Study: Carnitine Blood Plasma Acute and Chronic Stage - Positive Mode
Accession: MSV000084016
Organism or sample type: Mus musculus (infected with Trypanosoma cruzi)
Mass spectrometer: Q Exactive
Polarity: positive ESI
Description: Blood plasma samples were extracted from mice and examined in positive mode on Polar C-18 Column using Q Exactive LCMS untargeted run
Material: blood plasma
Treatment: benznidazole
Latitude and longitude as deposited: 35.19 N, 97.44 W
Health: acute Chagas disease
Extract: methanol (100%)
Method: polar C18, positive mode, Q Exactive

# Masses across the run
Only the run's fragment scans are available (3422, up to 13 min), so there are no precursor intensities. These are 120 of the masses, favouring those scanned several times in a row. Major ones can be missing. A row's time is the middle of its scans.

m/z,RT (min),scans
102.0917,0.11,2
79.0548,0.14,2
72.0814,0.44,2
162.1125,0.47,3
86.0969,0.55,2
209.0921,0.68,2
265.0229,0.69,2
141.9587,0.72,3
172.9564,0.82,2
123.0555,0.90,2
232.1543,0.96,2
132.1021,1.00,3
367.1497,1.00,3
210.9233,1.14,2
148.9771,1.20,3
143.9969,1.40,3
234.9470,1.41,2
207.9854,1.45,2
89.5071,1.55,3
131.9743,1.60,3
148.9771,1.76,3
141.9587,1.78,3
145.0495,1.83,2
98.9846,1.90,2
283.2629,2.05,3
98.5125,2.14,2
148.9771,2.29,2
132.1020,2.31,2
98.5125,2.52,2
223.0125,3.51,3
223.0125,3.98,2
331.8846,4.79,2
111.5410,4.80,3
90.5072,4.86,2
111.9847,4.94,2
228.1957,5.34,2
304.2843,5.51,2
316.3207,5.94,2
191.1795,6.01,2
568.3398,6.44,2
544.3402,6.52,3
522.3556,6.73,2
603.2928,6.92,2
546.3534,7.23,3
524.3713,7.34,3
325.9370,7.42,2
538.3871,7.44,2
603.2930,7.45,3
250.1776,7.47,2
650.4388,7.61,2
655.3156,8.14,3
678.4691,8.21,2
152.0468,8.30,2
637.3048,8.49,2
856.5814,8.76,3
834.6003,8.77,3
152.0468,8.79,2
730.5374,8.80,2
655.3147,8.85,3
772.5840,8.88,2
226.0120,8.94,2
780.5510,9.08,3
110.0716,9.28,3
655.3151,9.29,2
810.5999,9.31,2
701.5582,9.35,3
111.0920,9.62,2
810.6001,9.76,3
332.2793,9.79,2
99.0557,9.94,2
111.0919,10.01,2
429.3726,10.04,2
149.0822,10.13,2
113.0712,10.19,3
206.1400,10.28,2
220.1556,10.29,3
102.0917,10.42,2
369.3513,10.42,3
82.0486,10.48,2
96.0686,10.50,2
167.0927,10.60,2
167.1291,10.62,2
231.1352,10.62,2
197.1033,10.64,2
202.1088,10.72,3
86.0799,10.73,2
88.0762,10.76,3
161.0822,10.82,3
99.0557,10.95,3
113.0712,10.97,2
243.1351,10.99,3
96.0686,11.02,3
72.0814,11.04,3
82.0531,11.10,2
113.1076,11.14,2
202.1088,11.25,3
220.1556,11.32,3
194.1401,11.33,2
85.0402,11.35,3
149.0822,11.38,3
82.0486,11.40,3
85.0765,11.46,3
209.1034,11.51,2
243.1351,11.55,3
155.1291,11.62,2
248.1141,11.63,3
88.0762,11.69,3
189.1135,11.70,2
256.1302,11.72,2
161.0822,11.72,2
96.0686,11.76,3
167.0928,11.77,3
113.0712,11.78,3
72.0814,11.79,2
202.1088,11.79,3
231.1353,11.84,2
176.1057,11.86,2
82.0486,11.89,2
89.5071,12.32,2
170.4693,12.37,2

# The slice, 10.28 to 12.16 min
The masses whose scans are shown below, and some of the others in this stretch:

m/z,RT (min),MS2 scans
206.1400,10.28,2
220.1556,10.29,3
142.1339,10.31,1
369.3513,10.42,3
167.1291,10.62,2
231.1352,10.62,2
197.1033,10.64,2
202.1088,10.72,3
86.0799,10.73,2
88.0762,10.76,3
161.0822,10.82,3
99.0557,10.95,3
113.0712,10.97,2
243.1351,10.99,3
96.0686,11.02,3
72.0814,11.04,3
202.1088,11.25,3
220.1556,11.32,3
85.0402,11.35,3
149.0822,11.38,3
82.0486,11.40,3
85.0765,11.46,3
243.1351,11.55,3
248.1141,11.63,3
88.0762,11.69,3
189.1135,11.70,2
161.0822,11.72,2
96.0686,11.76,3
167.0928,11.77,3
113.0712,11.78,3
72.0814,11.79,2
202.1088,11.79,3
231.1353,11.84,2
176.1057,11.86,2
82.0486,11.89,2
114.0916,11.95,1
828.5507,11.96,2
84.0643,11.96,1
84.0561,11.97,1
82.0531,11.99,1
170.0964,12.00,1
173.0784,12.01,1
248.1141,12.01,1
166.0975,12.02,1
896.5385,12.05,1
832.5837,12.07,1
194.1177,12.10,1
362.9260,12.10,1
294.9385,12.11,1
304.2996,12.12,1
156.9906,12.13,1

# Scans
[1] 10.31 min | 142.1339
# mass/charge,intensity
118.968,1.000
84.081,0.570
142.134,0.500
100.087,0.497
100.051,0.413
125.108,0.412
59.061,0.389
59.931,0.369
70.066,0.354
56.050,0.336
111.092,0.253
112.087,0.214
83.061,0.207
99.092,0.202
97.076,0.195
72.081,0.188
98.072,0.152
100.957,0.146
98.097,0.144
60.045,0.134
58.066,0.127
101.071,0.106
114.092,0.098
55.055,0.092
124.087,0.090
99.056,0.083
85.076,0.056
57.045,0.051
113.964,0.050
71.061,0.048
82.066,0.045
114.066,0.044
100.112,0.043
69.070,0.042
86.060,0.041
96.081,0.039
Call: Ion formula C7H16N3+; adduct and structure open. Estimated probability 0.96.
Peak formulas, by exact mass:
  55.055 C4H7+
  56.050 C3H6N+
  57.045 C2H5N2+
  58.066 C3H8N+
  59.061 C2H7N2+
  69.070 C5H9+
  70.066 C4H8N+
  71.061 C3H7N2+
  72.081 C4H10N+
  82.066 C5H8N+
  83.061 C4H7N2+
  84.081 C5H10N+
  85.076 C4H9N2+
  97.076 C5H9N2+
  98.072 C4H8N3+
  98.097 C6H12N+
  99.092 C5H11N2+
  100.087 C4H10N3+
  100.112 C6H14N+
  111.092 C6H11N2+
  112.087 C5H10N3+
  125.108 C7H13N2+
  142.134 precursor

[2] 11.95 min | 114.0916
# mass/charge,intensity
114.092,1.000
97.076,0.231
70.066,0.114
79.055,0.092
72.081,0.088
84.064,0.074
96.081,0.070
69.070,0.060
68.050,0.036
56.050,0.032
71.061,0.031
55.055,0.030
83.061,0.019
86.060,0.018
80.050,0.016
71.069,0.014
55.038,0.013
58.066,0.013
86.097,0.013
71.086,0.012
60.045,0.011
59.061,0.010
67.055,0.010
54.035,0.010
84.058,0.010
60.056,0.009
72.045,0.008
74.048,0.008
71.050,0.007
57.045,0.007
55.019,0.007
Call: Ion formula C6H12NO+; adduct and structure open. Estimated probability 1.00.
Peak formulas, by exact mass:
  54.035 C3H4N+
  55.055 C4H7+
  56.050 C3H6N+
  58.066 C3H8N+
  60.045 C2H6NO+
  67.055 C5H7+
  68.050 C4H6N+
  69.070 C5H9+
  70.066 C4H8N+
  71.086 C5H11+
  72.081 C4H10N+
  79.055 C6H7+
  80.050 C5H6N+
  86.060 C4H8NO+
  86.097 C5H12N+
  96.081 C6H10N+
  114.092 precursor

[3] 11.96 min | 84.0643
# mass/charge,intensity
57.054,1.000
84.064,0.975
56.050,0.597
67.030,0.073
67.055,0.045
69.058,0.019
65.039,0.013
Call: Losses from the precursor: HCN to 57.054. Formula: undetermined. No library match.

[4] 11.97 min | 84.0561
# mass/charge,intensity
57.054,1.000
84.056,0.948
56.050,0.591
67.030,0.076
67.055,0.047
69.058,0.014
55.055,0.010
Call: By mass alone: 67.030 C3H3N2+, 56.050 C3H6N+. Formula: undetermined. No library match.

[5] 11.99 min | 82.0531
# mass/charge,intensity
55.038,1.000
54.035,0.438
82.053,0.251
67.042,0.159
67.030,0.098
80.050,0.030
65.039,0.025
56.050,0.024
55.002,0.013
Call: By mass alone: 67.030 C3H3N2+, 54.035 C3H4N+. Formula: undetermined. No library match.

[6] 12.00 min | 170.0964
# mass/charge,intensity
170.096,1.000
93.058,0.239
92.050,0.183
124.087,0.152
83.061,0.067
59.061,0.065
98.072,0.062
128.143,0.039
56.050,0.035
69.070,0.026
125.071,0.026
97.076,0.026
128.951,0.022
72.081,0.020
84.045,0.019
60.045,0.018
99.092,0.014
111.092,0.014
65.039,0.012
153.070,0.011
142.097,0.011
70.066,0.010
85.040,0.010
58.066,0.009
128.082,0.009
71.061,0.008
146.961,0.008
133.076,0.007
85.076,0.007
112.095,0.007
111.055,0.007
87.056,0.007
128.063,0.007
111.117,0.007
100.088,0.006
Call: Ion formula C12H12N+; adduct and structure open.

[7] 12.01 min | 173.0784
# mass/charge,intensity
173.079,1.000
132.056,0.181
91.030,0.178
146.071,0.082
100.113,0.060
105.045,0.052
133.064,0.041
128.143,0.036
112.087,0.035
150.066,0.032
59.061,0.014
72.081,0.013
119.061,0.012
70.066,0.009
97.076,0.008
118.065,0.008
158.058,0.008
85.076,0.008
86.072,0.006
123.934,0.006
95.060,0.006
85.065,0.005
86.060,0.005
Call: By mass alone: 119.061 C7H7N2+, 112.087 C5H10N3+, 105.045 C6H5N2+, 91.030 C5H3N2+, 70.066 C4H8N+. Formula: undetermined. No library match.

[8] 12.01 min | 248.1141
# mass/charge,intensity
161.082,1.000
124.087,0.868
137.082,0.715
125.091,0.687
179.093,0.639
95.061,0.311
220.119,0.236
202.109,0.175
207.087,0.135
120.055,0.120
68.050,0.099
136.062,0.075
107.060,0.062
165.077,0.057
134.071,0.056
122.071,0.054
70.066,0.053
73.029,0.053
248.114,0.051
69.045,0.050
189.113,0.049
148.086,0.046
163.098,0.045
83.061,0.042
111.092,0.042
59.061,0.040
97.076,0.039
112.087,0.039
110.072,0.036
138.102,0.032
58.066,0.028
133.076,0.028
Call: Tentative composition C11H14N5O2+. Estimated probability 0.61.
Peak formulas, by exact mass:
  59.061 C2H7N2+
  68.050 C4H6N+
  69.045 C3H5N2+
  70.066 C4H8N+
  73.029 C3H5O2+
  83.061 C4H7N2+
  95.061 C5H7N2+
  107.060 C6H7N2+
  111.092 C6H11N2+
  120.055 C6H6N3+
  122.071 C6H8N3+
  124.087 C6H10N3+
  134.071 C7H8N3+
  136.062 C5H6N5+
  137.082 C6H9N4+
  148.086 C8H10N3+
  161.082 C8H9N4+
  163.098 C8H11N4+
  165.077 C7H9N4O+
  179.093 C8H11N4O+
  202.109 C10H12N5+
  207.087 C9H11N4O2+
  220.119 C10H14N5O+
  248.114 precursor

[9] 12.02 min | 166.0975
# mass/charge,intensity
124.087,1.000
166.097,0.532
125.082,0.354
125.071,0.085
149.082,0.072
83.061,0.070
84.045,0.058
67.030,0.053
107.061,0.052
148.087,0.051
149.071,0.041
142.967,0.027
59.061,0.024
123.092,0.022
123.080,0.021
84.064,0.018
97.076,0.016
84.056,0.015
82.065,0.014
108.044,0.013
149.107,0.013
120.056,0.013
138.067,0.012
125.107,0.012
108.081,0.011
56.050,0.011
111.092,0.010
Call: Ion C8H12N3O+, likely [M+H]+ of C8H11N3O; structure open. Estimated probability 0.88.
Possible structures for C8H11N3O [M+H]+ (probability):
  N-(2,5-dimethylpyrimidin-4-yl)acetamide, CC(=O)Nc1nc(C)ncc1C (in silico): 0.09
  CC(=O)Nc1cnc(C)nc1C (in silico): 0.04
  CC(=O)Nc1nc(C)cnc1C (in silico): 0.04
  not listed: 0.83
Peak formulas, by exact mass:
  67.030 C3H3N2+
  83.061 C4H7N2+
  84.045 C4H6NO+
  107.061 C6H7N2+
  124.087 C6H10N3+
  125.071 C6H9N2O+
  148.087 C8H10N3+
  149.071 C8H9N2O+
  166.097 precursor

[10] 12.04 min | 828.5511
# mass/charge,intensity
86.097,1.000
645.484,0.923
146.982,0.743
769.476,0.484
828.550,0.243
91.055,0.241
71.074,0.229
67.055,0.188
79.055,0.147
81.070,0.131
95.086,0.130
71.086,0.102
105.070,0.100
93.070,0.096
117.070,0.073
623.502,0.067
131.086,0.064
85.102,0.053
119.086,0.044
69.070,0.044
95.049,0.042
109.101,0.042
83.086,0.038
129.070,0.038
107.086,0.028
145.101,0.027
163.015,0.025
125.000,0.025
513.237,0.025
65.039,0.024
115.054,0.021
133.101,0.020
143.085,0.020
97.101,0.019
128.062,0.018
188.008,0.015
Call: Ion C46H80NNaO8P+, likely [M+Na]+ of C46H80NO8P; structure open. Estimated probability 0.81.
Peak formulas, by exact mass:
  67.055 C5H7+
  69.070 C5H9+
  71.086 C5H11+
  79.055 C6H7+
  81.070 C6H9+
  85.102 C6H13+
  86.097 C5H12N+
  91.055 C7H7+
  93.070 C7H9+
  95.049 C6H7O+
  95.086 C7H11+
  105.070 C8H9+
  109.101 C8H13+
  117.070 C9H9+
  119.086 C9H11+
  131.086 C10H11+
  146.982 C2H5NaO4P+
  828.550 precursor

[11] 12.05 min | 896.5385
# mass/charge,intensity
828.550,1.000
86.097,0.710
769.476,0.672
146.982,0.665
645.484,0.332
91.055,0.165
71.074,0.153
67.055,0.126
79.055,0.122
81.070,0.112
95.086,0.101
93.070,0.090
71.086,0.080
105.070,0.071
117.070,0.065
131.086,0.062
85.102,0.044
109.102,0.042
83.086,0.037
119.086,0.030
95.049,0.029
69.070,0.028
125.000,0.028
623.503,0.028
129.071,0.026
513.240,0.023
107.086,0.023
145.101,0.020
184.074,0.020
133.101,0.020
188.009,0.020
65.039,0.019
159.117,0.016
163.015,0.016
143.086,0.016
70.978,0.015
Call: By mass alone: 131.086 C10H11+, 117.070 C9H9+, 105.070 C8H9+, 95.086 C7H11+, 93.070 C7H9+, 91.055 C7H7+, 86.097 C5H12N+, 81.070 C6H9+, 79.055 C6H7+, 71.086 C5H11+, 67.055 C5H7+. Often a marker: 91.055 (benzyl or tropylium); isomers are possible. Formula: undetermined. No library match.

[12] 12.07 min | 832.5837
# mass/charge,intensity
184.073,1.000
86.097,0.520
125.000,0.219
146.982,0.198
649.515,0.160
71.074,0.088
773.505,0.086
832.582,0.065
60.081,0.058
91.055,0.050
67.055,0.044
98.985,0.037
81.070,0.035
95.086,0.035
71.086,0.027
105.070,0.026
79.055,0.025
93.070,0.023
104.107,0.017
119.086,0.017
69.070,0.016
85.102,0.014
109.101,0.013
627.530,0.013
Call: Tentative composition C46H84NNaO8P+. Estimated probability 0.57.
Peak formulas, by exact mass:
  60.081 C3H10N+
  67.055 C5H7+
  86.097 C5H12N+
  91.055 C7H7+
  146.982 C2H5NaO4P+
  832.582 precursor

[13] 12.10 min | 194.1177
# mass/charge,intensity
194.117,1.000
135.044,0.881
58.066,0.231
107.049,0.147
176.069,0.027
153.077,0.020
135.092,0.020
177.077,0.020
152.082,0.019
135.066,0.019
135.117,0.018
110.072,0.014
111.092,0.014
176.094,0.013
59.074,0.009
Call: Tentatively (4-carboxyphenyl)methyl-trimethylazanium, C[N+](C)(C)Cc1ccc(C(=O)O)cc1 or a related isomer (C11H16NO2, [M]+). Estimated probability 0.52.
Possible structures for C11H16NO2 [M]+ (probability):
  (4-carboxyphenyl)methyl-trimethylazanium, C[N+](C)(C)Cc1ccc(C(=O)O)cc1: 0.35
  (3-carboxyphenyl)methyl-trimethylazanium, C[N+](C)(C)Cc1cccc(C(=O)O)c1: 0.06
  not listed: 0.59
Peak formulas, by exact mass:
  58.066 C3H8N+
  107.049 C7H7O+
  135.044 C8H7O2+
  194.117 precursor

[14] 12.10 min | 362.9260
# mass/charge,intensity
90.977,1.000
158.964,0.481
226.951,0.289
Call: Reads as salt cluster ion. Estimated probability 0.80.

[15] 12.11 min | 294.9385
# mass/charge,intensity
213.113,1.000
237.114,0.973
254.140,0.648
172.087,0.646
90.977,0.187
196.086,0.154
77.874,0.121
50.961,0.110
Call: Reads as salt cluster ion. A better scan would help confirm this. Estimated probability 0.78.

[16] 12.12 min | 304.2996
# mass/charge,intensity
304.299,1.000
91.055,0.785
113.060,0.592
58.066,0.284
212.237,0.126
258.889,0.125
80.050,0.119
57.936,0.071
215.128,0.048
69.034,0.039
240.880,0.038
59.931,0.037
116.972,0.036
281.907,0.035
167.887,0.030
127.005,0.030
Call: Tentatively Benzododecinium, CCCCCCCCCCCC[N+](C)(C)Cc1ccccc1 or a related isomer (C21H38N, [M]+). Estimated probability 0.59.
Peak formulas, by exact mass:
  58.066 C3H8N+
  80.050 C5H6N+
  91.055 C7H7+
  304.299 precursor

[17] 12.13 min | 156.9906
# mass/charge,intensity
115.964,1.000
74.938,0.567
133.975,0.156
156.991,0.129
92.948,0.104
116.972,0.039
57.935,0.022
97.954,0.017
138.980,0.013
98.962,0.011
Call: Reads as inorganic or metal-containing ion. Estimated probability 0.80.

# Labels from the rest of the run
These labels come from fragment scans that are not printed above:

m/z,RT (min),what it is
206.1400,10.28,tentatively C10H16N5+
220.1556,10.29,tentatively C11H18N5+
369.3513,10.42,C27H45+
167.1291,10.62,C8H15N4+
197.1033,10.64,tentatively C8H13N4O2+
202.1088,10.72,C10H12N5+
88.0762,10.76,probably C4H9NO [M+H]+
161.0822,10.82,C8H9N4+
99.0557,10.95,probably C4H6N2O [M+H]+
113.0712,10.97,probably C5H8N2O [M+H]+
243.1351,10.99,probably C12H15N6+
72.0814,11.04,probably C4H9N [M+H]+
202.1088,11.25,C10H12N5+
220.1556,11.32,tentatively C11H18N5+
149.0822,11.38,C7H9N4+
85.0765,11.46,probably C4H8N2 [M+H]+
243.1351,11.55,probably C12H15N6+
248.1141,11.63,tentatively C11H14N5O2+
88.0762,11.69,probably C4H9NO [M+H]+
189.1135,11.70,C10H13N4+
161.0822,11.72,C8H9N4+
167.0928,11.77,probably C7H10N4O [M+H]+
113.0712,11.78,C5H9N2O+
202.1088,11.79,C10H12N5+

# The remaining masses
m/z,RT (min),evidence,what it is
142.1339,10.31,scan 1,C7H16N3+
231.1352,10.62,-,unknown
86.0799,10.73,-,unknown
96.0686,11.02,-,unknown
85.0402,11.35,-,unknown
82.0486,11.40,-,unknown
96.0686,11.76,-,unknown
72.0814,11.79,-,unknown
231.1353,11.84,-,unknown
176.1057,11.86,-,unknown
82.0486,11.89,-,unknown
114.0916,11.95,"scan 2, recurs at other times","C6H12NO+ (perhaps background, or a peak's tail)"
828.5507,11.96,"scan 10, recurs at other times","probably C46H80NO8P [M+Na]+ (perhaps background, or a peak's tail)"
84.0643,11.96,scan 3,unknown
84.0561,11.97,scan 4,unknown
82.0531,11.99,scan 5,unknown
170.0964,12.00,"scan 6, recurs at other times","probably C12H12N+ (perhaps background, or a peak's tail)"
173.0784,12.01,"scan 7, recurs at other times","unknown (perhaps background, or a peak's tail)"
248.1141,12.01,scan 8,tentatively C11H14N5O2+
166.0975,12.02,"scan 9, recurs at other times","probably C8H11N3O [M+H]+ (perhaps background, or a peak's tail)"
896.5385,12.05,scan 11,unknown
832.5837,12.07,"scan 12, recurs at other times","tentatively C46H84NNaO8P+ (perhaps background, or a peak's tail)"
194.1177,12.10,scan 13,"tentatively (4-carboxyphenyl)methyl-trimethylazanium or an isomer, C11H16NO2 [M]+, usually a lab contaminant"
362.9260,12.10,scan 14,probably a salt cluster ion
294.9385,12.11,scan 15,probably a salt cluster ion
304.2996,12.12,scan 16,"tentatively Benzododecinium or an isomer, C21H38N [M]+, usually a lab contaminant"
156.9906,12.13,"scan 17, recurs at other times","probably an inorganic or metal-containing ion (perhaps background, or a peak's tail)"